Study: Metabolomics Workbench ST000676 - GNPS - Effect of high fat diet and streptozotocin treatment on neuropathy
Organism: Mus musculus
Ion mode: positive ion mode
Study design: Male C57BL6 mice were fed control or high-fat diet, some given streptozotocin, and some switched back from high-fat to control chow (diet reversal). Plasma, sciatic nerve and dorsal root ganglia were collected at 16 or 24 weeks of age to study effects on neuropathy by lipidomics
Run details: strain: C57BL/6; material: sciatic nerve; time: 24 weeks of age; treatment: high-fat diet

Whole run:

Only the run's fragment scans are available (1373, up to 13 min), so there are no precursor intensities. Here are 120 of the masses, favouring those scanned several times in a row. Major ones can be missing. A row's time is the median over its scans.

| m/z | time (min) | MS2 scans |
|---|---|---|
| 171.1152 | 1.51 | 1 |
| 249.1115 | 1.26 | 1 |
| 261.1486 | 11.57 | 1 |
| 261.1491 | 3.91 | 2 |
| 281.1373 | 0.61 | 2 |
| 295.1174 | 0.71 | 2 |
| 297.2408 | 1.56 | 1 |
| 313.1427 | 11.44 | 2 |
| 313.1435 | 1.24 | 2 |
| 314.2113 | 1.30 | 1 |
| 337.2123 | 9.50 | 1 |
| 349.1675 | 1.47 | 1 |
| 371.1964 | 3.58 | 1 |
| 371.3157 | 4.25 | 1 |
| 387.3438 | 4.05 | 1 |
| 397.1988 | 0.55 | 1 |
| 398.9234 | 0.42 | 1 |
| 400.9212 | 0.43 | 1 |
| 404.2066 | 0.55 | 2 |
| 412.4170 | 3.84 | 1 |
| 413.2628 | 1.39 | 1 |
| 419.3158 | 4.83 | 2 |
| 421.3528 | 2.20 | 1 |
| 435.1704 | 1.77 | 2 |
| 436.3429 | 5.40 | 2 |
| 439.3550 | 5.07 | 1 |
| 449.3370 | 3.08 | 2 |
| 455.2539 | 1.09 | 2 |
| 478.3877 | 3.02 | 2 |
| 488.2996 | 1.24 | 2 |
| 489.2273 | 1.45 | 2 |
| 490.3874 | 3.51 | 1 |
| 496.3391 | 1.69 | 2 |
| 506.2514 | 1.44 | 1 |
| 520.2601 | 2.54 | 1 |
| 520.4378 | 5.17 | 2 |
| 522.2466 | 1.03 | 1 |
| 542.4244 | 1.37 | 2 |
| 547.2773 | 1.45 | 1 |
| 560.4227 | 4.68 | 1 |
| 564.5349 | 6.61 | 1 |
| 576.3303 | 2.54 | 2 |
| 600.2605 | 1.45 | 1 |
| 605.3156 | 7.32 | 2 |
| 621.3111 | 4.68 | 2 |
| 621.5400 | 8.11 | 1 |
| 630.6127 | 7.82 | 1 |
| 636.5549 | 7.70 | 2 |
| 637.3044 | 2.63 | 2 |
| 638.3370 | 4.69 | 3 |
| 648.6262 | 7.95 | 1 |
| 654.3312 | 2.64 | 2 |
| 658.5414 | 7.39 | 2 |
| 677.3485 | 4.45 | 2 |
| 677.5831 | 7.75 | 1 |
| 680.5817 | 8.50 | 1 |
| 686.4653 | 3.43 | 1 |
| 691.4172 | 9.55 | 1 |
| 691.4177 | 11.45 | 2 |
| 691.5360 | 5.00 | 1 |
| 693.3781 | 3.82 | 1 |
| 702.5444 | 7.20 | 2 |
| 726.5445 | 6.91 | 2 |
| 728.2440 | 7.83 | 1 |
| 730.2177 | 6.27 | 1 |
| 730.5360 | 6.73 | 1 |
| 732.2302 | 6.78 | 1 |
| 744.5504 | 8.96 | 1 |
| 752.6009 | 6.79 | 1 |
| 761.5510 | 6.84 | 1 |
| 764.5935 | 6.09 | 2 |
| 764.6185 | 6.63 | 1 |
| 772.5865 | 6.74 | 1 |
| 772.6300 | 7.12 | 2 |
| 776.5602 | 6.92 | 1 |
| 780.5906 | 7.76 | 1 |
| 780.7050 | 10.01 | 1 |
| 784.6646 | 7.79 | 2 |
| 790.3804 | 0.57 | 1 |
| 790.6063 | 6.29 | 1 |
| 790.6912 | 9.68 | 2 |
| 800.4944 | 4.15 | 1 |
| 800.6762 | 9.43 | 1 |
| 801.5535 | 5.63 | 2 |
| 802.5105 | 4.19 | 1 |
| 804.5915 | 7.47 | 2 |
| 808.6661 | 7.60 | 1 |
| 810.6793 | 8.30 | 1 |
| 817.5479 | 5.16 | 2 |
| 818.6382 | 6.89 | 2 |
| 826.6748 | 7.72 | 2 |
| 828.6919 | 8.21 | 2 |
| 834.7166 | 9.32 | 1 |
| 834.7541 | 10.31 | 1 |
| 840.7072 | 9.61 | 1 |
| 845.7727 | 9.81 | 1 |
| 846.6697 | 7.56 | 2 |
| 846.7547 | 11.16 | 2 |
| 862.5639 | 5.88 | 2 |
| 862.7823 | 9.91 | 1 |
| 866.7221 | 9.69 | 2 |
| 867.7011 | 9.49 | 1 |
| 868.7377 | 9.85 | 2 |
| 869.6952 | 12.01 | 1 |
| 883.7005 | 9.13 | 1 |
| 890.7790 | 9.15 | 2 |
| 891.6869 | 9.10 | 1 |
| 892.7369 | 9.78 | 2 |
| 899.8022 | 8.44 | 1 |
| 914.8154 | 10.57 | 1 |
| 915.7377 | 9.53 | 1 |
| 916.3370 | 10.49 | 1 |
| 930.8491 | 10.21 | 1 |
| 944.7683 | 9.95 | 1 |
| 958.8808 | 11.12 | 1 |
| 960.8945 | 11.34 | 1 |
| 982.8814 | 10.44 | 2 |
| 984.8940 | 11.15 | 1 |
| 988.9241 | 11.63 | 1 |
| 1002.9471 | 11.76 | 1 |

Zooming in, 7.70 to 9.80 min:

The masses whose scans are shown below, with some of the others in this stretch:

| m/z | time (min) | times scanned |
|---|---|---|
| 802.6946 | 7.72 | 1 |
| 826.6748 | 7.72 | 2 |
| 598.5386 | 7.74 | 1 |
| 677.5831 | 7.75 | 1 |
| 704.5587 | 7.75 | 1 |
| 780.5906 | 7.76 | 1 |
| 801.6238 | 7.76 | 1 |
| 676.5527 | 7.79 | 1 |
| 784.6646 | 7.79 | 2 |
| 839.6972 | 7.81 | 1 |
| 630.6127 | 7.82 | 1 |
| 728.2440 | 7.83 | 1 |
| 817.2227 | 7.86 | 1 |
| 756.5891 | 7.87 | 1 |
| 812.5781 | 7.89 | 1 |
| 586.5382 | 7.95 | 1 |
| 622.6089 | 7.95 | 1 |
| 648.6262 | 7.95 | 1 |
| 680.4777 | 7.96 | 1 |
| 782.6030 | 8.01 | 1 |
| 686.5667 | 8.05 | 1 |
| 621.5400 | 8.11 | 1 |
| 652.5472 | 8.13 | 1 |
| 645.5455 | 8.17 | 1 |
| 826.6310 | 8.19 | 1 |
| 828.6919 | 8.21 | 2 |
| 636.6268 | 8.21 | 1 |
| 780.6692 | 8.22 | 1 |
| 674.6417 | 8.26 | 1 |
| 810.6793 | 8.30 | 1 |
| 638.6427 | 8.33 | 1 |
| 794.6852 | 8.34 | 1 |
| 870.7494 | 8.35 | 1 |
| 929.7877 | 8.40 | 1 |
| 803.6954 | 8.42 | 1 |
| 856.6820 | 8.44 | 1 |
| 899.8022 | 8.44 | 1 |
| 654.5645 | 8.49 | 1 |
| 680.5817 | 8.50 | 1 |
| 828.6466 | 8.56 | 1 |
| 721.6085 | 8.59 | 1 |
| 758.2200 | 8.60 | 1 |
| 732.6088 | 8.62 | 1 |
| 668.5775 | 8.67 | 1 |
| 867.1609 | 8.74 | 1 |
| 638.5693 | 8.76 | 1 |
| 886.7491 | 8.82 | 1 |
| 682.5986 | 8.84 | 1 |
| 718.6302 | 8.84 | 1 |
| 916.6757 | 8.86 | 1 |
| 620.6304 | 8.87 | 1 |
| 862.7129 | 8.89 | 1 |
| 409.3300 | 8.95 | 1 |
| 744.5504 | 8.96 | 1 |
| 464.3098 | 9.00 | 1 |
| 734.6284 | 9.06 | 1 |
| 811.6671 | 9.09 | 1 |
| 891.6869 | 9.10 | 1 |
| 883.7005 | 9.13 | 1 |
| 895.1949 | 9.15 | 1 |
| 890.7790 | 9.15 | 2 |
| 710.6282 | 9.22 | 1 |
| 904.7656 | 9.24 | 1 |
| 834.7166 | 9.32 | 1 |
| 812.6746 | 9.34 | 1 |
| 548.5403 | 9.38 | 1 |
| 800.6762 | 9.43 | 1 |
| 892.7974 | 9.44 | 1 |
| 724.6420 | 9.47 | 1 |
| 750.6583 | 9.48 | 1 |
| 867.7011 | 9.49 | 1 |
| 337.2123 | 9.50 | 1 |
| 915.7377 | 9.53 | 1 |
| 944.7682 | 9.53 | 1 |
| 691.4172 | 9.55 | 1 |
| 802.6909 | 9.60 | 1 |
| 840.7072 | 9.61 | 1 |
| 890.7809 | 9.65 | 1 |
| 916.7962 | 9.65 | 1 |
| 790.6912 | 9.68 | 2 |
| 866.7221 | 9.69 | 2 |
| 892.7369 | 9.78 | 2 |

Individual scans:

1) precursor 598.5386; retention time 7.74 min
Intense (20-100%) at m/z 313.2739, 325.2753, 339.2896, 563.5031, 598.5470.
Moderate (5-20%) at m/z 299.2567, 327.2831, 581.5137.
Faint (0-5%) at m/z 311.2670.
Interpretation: Composition C36H72NO5+; not identified further. Estimated probability 1.00. Likely class: Glycerolipids.
Assigned peaks: 299.2567 = C18H35O3+; 313.2739 = C19H37O3+; 325.2753 = C23H35N+•; 339.2896 = C21H39O3+; 563.5031 = C36H67O4+ loss of H2O + NH3; 581.5137 = C36H69O5+ loss of NH3

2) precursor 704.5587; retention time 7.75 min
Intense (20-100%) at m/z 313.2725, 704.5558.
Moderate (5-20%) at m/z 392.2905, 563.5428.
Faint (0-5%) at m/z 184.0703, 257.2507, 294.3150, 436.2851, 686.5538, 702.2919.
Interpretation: Composition C39H79NO7P+; not identified further. This scan alone may not settle the call. Estimated probability 0.97.
Assigned peaks: 294.3150 = C20H40N+; 313.2725 = C19H37O3+; 392.2905 = C20H43NO4P+; 704.5558 = C39H79NO7P+ precursor

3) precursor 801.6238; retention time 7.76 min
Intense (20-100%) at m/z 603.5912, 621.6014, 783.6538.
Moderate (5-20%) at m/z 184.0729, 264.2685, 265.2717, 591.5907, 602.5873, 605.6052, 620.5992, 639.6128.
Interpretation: Composition C47H86NaO8+; not identified further. Another ion of the same compound would help confirm this.

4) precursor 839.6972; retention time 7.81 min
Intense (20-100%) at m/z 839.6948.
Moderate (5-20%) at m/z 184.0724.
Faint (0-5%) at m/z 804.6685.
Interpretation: Level 3: SM 44:3;O2 | C49H95N2O6P | [M+H]+.
Assigned peaks: 184.0724 = C5H15NO4P+; 839.6948 = C49H96N2O6P+ precursor

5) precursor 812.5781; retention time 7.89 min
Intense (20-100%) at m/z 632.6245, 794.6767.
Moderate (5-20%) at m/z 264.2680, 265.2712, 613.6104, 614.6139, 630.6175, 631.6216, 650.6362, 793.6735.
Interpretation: Tentative composition C43H84NNaO9P+. Another ion of the same compound would help confirm this.

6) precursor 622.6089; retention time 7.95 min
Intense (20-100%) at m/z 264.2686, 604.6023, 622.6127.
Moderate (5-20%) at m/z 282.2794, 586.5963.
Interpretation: Composition C40H80NO3+; not identified further. Estimated probability 1.00.
Assigned peaks: 264.2686 = C18H34N+; 282.2794 = C18H36NO+; 604.6023 = C40H78NO2+ loss of H2O; 622.6127 = C40H80NO3+ precursor

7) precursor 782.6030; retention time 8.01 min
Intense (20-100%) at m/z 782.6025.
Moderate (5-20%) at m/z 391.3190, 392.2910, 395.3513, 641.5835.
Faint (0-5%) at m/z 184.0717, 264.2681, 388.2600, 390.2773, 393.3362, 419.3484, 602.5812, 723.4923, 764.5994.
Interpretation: Composition C45H85NO7P+; not identified further. Estimated probability 0.99. Likely class: Glycerophospholipids.
Assigned peaks: 184.0717 = C5H15NO4P+; 264.2681 = C18H34N+; 391.3190 = C25H43O3+; 393.3362 = C25H45O3+; 395.3513 = C25H47O3+; 419.3484 = C27H47O3+; 641.5835 = C43H77O3+; 782.6025 = C45H85NO7P+ precursor

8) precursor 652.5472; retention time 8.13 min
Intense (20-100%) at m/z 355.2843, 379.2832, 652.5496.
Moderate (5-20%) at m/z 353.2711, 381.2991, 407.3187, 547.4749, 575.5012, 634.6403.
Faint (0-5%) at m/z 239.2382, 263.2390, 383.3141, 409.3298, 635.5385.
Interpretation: Composition C39H74NO6+; not identified further. Estimated probability 1.00.
Assigned peaks: 353.2711 = C24H35NO+•; 355.2843 = C21H39O4+; 379.2832 = C23H39O4+; 381.2991 = C23H41O4+; 383.3141 = C23H43O4+; 409.3298 = C25H45O4+; 547.4749 = C38H61NO+•; 575.5012 = C37H67O4+ loss of C2H7NO2; 652.5496 = C39H74NO6+ precursor

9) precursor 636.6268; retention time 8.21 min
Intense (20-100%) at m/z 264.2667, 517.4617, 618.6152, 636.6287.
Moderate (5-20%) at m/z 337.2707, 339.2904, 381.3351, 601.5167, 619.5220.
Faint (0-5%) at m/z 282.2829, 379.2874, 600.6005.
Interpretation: Ion C41H82NO3+, likely [M+H]+ of C41H81NO3; structure open. Estimated probability 0.97. Likely class: Sphingolipids.
Assigned peaks: 264.2667 = C18H34N+; 337.2707 = C21H37O3+; 339.2904 = C21H39O3+; 381.3351 = C24H45O3+; 618.6152 = C41H80NO2+ loss of H2O; 636.6287 = C41H82NO3+ precursor

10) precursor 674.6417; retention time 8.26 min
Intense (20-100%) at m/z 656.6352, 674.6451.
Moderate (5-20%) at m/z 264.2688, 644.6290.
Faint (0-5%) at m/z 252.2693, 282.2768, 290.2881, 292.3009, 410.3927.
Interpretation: Fragments are those of a ceramide. Mass fits Cer 44:3;O2, C44H83NO3, as [M+H]+. Only the total of carbons and double bonds is known.
Assigned peaks: 252.2693 = C17H34N+; 264.2688 = C18H34N+; 282.2768 = C18H36NO+; 292.3009 = C20H38N+; 644.6290 = C43H82NO2+ loss of CH2O; 656.6352 = C44H82NO2+ loss of H2O; 674.6451 = C44H84NO3+ precursor

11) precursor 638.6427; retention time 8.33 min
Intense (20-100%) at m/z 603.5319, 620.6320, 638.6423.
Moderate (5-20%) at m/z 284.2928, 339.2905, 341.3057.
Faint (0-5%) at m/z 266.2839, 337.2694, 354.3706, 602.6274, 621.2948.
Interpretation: Ion C41H84NO3+, likely [M+H]+ of C41H83NO3; structure open. Estimated probability 0.97.
Assigned peaks: 266.2839 = C18H36N+; 284.2928 = C18H38NO+; 341.3057 = C21H41O3+; 354.3706 = C23H48NO+; 620.6320 = C41H82NO2+ loss of H2O; 638.6423 = C41H84NO3+ precursor

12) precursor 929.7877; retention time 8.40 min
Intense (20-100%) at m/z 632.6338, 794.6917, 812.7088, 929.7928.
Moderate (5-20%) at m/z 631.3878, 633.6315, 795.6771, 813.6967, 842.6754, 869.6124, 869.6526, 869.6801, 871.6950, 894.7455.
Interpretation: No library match. No formula scored well. Losses from the precursor: H2O + NH3 to 894.7455.

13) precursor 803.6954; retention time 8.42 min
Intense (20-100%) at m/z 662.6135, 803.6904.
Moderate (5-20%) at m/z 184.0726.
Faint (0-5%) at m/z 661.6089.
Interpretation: Fragments are those of a sphingomyelin. Mass fits SM 41:0;O2, C46H95N2O6P, as [M+H]+. Only the total of carbons and double bonds is known.
Assigned peaks: 184.0726 = C5H15NO4P+; 803.6904 = C46H96N2O6P+ precursor

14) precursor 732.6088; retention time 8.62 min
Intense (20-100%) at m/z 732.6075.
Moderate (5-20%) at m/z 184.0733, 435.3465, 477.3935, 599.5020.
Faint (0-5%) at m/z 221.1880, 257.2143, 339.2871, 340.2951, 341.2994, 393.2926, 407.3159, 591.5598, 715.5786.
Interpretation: Precursor ion composition C45H82NO6+; no structure assigned.
Assigned peaks: 221.1880 = C15H25O+; 257.2143 = C18H27N+•; 339.2871 = C21H39O3+; 407.3159 = C25H43O4+; 435.3465 = C27H47O4+; 477.3935 = C30H53O4+; 599.5020 = C39H67O4+; 732.6075 = C45H82NO6+ precursor

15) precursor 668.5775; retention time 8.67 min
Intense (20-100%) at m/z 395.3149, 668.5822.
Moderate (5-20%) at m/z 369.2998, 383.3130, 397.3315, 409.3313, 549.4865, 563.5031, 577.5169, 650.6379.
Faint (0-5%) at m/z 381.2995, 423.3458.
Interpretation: Tentative composition C40H78NO6+.
Assigned peaks: 369.2998 = C22H41O4+; 381.2995 = C23H41O4+; 383.3130 = C23H43O4+; 395.3149 = C24H43O4+; 397.3315 = C24H45O4+; 409.3313 = C25H45O4+; 423.3458 = C26H47O4+; 549.4865 = C35H65O4+; 563.5031 = C36H67O4+; 577.5169 = C37H69O4+ loss of C3H9NO2; 668.5822 = C40H78NO6+ precursor

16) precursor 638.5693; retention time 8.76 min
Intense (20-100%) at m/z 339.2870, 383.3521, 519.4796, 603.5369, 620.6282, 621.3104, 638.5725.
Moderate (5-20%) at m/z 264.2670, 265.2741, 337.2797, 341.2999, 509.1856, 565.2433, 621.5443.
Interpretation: Composition C39H76NO5+; not identified further. Estimated probability 1.00.
Assigned peaks: 264.2670 = C18H34N+; 339.2870 = C21H39O3+; 383.3521 = C24H47O3+; 519.4796 = C37H61N+•; 603.5369 = C39H71O4+ loss of H2O + NH3; 621.5443 = C39H73O5+ loss of NH3; 638.5725 = C39H76NO5+ precursor

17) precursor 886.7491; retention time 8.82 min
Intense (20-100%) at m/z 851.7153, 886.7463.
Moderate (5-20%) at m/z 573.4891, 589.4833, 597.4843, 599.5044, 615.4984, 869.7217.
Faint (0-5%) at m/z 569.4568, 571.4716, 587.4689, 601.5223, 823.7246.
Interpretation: Tentative composition C55H100NO7+.
Assigned peaks: 569.4568 = C37H61O4+; 571.4716 = C37H63O4+; 573.4891 = C37H65O4+; 587.4689 = C37H63O5+; 589.4833 = C37H65O5+; 597.4843 = C39H65O4+; 599.5044 = C39H67O4+; 615.4984 = C39H67O5+; 851.7153 = C55H95O6+ loss of H2O + NH3; 869.7217 = C55H97O7+ loss of NH3; 886.7463 = C55H100NO7+ precursor

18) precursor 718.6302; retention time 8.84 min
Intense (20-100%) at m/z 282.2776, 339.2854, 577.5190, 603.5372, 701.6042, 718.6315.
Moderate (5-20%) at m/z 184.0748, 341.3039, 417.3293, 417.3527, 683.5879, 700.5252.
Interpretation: Composition C45H84NO5+; not identified further. Estimated probability 0.99.
Assigned peaks: 184.0748 = C12H10NO+; 282.2776 = C18H36NO+; 341.3039 = C21H41O3+; 577.5190 = C37H69O4+; 701.6042 = C45H81O5+ loss of NH3; 718.6315 = C45H84NO5+ precursor

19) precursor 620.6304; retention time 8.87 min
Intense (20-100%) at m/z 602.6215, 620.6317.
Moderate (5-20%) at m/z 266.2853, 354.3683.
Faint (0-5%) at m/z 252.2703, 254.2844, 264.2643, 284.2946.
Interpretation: Composition C41H82NO2+; not identified further. Estimated probability 1.00.
Assigned peaks: 254.2844 = C17H36N+; 266.2853 = C18H36N+; 284.2946 = C18H38NO+; 602.6215 = C41H80NO+ loss of H2O; 620.6317 = C41H82NO2+ precursor

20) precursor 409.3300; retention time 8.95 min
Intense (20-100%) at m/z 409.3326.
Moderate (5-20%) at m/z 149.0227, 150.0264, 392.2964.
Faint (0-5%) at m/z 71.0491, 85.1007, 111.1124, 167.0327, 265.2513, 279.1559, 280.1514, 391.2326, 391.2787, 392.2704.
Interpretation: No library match. No formula scored well. Low-mass fragments fit 85.1007 C6H13+.

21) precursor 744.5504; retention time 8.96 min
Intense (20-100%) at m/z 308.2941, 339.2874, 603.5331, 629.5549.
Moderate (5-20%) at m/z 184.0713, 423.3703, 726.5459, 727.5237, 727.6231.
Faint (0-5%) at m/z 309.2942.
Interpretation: Composition C41H79NO8P+; not identified further. Estimated probability 0.96.
Assigned peaks: 308.2941 = C20H38NO+; 339.2874 = C21H39O3+; 603.5331 = C39H71O4+; 726.5459 = C41H77NO7P+ loss of H2O; 727.5237 = C41H76O8P+ loss of NH3

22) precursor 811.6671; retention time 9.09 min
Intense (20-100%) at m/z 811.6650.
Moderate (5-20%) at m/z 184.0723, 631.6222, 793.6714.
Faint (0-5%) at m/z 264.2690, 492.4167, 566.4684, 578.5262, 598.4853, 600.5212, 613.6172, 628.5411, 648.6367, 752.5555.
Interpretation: Tentative composition C47H92N2O6P+. Estimated probability 0.61.
Assigned peaks: 184.0723 = C5H15NO4P+; 264.2690 = C18H34N+; 492.4167 = C27H59NO4P+; 566.4684 = C34H65NO3P+; 578.5262 = C33H73NO4P+; 628.5411 = C37H75NO4P+; 811.6650 = C47H92N2O6P+ precursor

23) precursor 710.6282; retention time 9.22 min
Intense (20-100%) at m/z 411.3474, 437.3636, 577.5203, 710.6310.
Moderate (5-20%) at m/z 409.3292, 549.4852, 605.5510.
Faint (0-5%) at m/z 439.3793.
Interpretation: Composition C43H84NO6+; not identified further. Estimated probability 1.00.
Assigned peaks: 409.3292 = C25H45O4+; 411.3474 = C25H47O4+; 437.3636 = C27H49O4+; 439.3793 = C27H51O4+; 549.4852 = C35H65O4+; 605.5510 = C39H73O4+; 710.6310 = C43H84NO6+ precursor

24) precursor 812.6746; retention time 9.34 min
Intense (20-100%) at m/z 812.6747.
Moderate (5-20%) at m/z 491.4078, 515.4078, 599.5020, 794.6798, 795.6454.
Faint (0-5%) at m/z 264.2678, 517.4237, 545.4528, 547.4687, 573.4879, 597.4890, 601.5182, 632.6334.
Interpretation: Tentative composition C51H90NO6+. Estimated probability 0.86.
Assigned peaks: 264.2678 = C18H34N+; 491.4078 = C31H55O4+; 515.4078 = C33H55O4+; 517.4237 = C33H57O4+; 545.4528 = C35H61O4+; 547.4687 = C35H63O4+; 573.4879 = C37H65O4+; 597.4890 = C39H65O4+; 599.5020 = C39H67O4+; 601.5182 = C39H69O4+; 632.6334 = C42H82NO2+; 795.6454 = C51H87O6+ loss of NH3; 812.6747 = C51H90NO6+ precursor

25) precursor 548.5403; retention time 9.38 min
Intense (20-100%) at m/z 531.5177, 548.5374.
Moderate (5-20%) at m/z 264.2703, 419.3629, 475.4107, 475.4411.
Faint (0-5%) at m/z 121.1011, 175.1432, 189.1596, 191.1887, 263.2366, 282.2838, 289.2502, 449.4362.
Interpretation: [M+H-H2O]+ of Cer 18:1;O2/18:0, C36H71NO3 (rule-based lipid annotation).
Assigned peaks: 121.1011 = C9H13+; 263.2366 = C18H31O+; 289.2502 = C20H33O+; 449.4362 = C30H57O2+ loss of C6H13N; 548.5374 = C36H70NO2+ precursor

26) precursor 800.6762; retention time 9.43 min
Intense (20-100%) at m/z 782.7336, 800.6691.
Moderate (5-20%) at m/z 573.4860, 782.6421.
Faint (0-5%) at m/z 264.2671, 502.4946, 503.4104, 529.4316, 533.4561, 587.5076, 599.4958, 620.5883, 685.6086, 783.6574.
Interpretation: triacylglycerol; TG 47:5; C50H86O6; [M+NH4]+. Only the total of carbons and double bonds is known.
Assigned peaks: 264.2671 = C18H34N+; 502.4946 = C34H64NO+; 503.4104 = C32H55O4+; 533.4561 = C34H61O4+; 573.4860 = C37H65O4+; 620.5883 = C44H76O+•; 685.6086 = C45H81O4+; 782.6421 = C50H86O6+•; 800.6691 = C50H90NO6+ precursor

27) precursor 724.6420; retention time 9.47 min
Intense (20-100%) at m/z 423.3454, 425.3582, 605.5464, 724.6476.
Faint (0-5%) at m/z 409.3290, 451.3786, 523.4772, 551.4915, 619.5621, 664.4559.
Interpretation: Ion C44H86NO6+, likely [M+NH4]+ of C44H82O6; structure open. Estimated probability 0.96.
Assigned peaks: 409.3290 = C25H45O4+; 423.3454 = C26H47O4+; 451.3786 = C28H51O4+; 605.5464 = C39H73O4+; 619.5621 = C40H75O4+; 724.6476 = C44H86NO6+ precursor

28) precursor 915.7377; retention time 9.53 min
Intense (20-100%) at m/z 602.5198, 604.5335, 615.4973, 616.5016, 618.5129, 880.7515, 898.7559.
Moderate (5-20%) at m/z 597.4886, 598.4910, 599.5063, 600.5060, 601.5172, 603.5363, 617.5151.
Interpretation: Tentative composition C55H104KO7+. Another ion of the same compound would help confirm this.

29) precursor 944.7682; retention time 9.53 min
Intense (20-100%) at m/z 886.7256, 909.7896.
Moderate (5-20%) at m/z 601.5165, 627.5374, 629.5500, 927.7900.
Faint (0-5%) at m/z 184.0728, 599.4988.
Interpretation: Tentative composition C56H102N3O8+. Another ion of the same compound would help confirm this. Estimated probability 0.68.
Assigned peaks: 627.5374 = C41H71O4+; 629.5500 = C41H73O4+; 886.7256 = C53H96N3O7+ loss of C3H6O

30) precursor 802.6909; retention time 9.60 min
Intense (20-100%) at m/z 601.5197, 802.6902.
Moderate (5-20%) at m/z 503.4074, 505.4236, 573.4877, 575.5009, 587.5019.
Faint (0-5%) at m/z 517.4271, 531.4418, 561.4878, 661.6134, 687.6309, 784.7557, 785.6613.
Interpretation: triacylglycerol; TG 47:4; C50H88O6; [M+NH4]+.
Assigned peaks: 503.4074 = C32H55O4+; 505.4236 = C32H57O4+; 517.4271 = C33H57O4+; 531.4418 = C34H59O4+; 561.4878 = C36H65O4+; 573.4877 = C37H65O4+; 575.5009 = C37H67O4+; 587.5019 = C38H67O4+; 601.5197 = C39H69O4+; 661.6134 = C43H81O4+; 785.6613 = C50H89O6+ loss of NH3; 802.6902 = C50H92NO6+ precursor

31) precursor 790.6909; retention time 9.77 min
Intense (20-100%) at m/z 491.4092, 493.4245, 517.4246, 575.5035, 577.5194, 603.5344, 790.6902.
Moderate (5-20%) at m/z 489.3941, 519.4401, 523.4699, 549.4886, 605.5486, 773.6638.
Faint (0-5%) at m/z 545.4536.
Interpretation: triacylglycerol; TG 46:3; C49H88O6; [M+NH4]+.
Assigned peaks: 489.3941 = C31H53O4+; 491.4092 = C31H55O4+; 493.4245 = C31H57O4+; 517.4246 = C33H57O4+; 519.4401 = C33H59O4+; 523.4699 = C33H63O4+; 545.4536 = C35H61O4+; 549.4886 = C35H65O4+; 575.5035 = C37H67O4+; 577.5194 = C37H69O4+; 603.5344 = C39H71O4+; 605.5486 = C39H73O4+; 773.6638 = C49H89O6+ loss of NH3; 790.6902 = C49H92NO6+ precursor

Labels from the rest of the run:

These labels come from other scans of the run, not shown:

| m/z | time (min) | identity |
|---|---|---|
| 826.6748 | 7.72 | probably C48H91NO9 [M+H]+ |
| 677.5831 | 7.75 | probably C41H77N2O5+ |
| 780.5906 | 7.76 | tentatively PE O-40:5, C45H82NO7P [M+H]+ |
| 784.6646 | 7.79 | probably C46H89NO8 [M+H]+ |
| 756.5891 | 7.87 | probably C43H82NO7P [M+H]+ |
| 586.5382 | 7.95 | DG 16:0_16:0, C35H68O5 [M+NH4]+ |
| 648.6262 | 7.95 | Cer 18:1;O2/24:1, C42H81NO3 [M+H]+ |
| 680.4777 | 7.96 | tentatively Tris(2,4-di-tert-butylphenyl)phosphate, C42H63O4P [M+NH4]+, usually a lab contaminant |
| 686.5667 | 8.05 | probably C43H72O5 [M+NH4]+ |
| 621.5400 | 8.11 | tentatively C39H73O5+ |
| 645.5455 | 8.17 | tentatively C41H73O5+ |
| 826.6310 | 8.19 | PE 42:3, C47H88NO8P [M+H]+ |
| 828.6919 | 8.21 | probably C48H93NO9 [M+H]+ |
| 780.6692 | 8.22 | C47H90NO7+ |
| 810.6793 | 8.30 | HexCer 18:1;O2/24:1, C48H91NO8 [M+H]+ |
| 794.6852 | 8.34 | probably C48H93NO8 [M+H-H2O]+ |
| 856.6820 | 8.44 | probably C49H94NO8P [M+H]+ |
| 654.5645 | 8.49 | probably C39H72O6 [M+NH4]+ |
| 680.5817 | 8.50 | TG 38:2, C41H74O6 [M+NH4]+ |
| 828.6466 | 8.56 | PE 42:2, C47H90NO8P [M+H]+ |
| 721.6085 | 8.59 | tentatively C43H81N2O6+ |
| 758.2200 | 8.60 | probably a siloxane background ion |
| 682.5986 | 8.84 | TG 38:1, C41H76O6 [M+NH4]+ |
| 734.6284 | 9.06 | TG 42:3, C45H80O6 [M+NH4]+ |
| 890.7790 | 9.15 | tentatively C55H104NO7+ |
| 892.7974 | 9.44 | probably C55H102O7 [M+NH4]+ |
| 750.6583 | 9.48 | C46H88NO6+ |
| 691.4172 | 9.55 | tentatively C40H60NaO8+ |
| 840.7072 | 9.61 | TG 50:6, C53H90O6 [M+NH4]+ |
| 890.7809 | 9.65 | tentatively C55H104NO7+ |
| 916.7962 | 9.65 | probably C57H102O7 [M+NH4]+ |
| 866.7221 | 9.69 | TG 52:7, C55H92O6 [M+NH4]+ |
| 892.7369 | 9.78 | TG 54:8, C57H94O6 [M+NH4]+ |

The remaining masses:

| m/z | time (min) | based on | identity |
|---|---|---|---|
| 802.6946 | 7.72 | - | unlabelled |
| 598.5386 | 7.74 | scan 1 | C36H72NO5+ |
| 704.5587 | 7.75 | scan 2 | probably C39H79NO7P+ |
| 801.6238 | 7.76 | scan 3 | probably C47H86NaO8+ |
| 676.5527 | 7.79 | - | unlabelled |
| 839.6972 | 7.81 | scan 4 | SM 44:3;O2, C49H95N2O6P [M+H]+ |
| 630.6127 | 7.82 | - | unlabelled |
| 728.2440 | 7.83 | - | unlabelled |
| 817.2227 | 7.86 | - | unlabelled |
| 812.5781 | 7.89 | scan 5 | tentatively C43H84NNaO9P+ |
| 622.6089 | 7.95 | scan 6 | C40H80NO3+ |
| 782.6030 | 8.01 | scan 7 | C45H85NO7P+ |
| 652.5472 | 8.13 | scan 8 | C39H74NO6+ |
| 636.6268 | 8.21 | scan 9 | probably C41H81NO3 [M+H]+ |
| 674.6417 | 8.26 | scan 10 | Cer 44:3;O2, C44H83NO3 [M+H]+ |
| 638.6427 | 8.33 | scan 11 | probably C41H83NO3 [M+H]+ |
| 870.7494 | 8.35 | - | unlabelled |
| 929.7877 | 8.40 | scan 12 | unlabelled |
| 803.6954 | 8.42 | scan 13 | SM 41:0;O2, C46H95N2O6P [M+H]+ |
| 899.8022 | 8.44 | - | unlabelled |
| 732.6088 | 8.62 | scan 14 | C45H82NO6+ |
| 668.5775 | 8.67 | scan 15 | tentatively C40H78NO6+ |
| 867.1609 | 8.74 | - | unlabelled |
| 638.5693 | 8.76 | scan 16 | C39H76NO5+ |
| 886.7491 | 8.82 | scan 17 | tentatively C55H100NO7+ |
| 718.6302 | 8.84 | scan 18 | C45H84NO5+ |
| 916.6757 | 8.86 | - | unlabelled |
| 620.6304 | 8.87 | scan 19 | C41H82NO2+ |
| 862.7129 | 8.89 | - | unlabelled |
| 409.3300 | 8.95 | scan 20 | unlabelled |
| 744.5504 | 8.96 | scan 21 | C41H79NO8P+ |
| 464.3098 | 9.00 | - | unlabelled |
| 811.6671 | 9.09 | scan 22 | tentatively C47H92N2O6P+ |
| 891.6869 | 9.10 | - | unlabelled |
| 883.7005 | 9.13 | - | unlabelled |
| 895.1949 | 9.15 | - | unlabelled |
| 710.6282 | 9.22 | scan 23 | C43H84NO6+ |
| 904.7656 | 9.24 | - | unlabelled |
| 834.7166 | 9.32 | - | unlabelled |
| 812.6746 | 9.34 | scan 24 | tentatively C51H90NO6+ |
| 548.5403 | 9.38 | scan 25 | Cer 18:1;O2/18:0, C36H71NO3 [M+H-H2O]+ |
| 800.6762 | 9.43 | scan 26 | TG 47:5, C50H86O6 [M+NH4]+ |
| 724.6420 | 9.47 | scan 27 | probably C44H82O6 [M+NH4]+ |
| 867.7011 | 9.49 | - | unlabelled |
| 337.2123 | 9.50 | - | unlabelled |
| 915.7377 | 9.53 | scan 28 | tentatively C55H104KO7+ |
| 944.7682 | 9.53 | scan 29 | tentatively C56H102N3O8+ |
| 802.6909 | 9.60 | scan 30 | TG 47:4, C50H88O6 [M+NH4]+ |
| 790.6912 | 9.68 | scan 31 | TG 46:3, C49H88O6 [M+NH4]+ |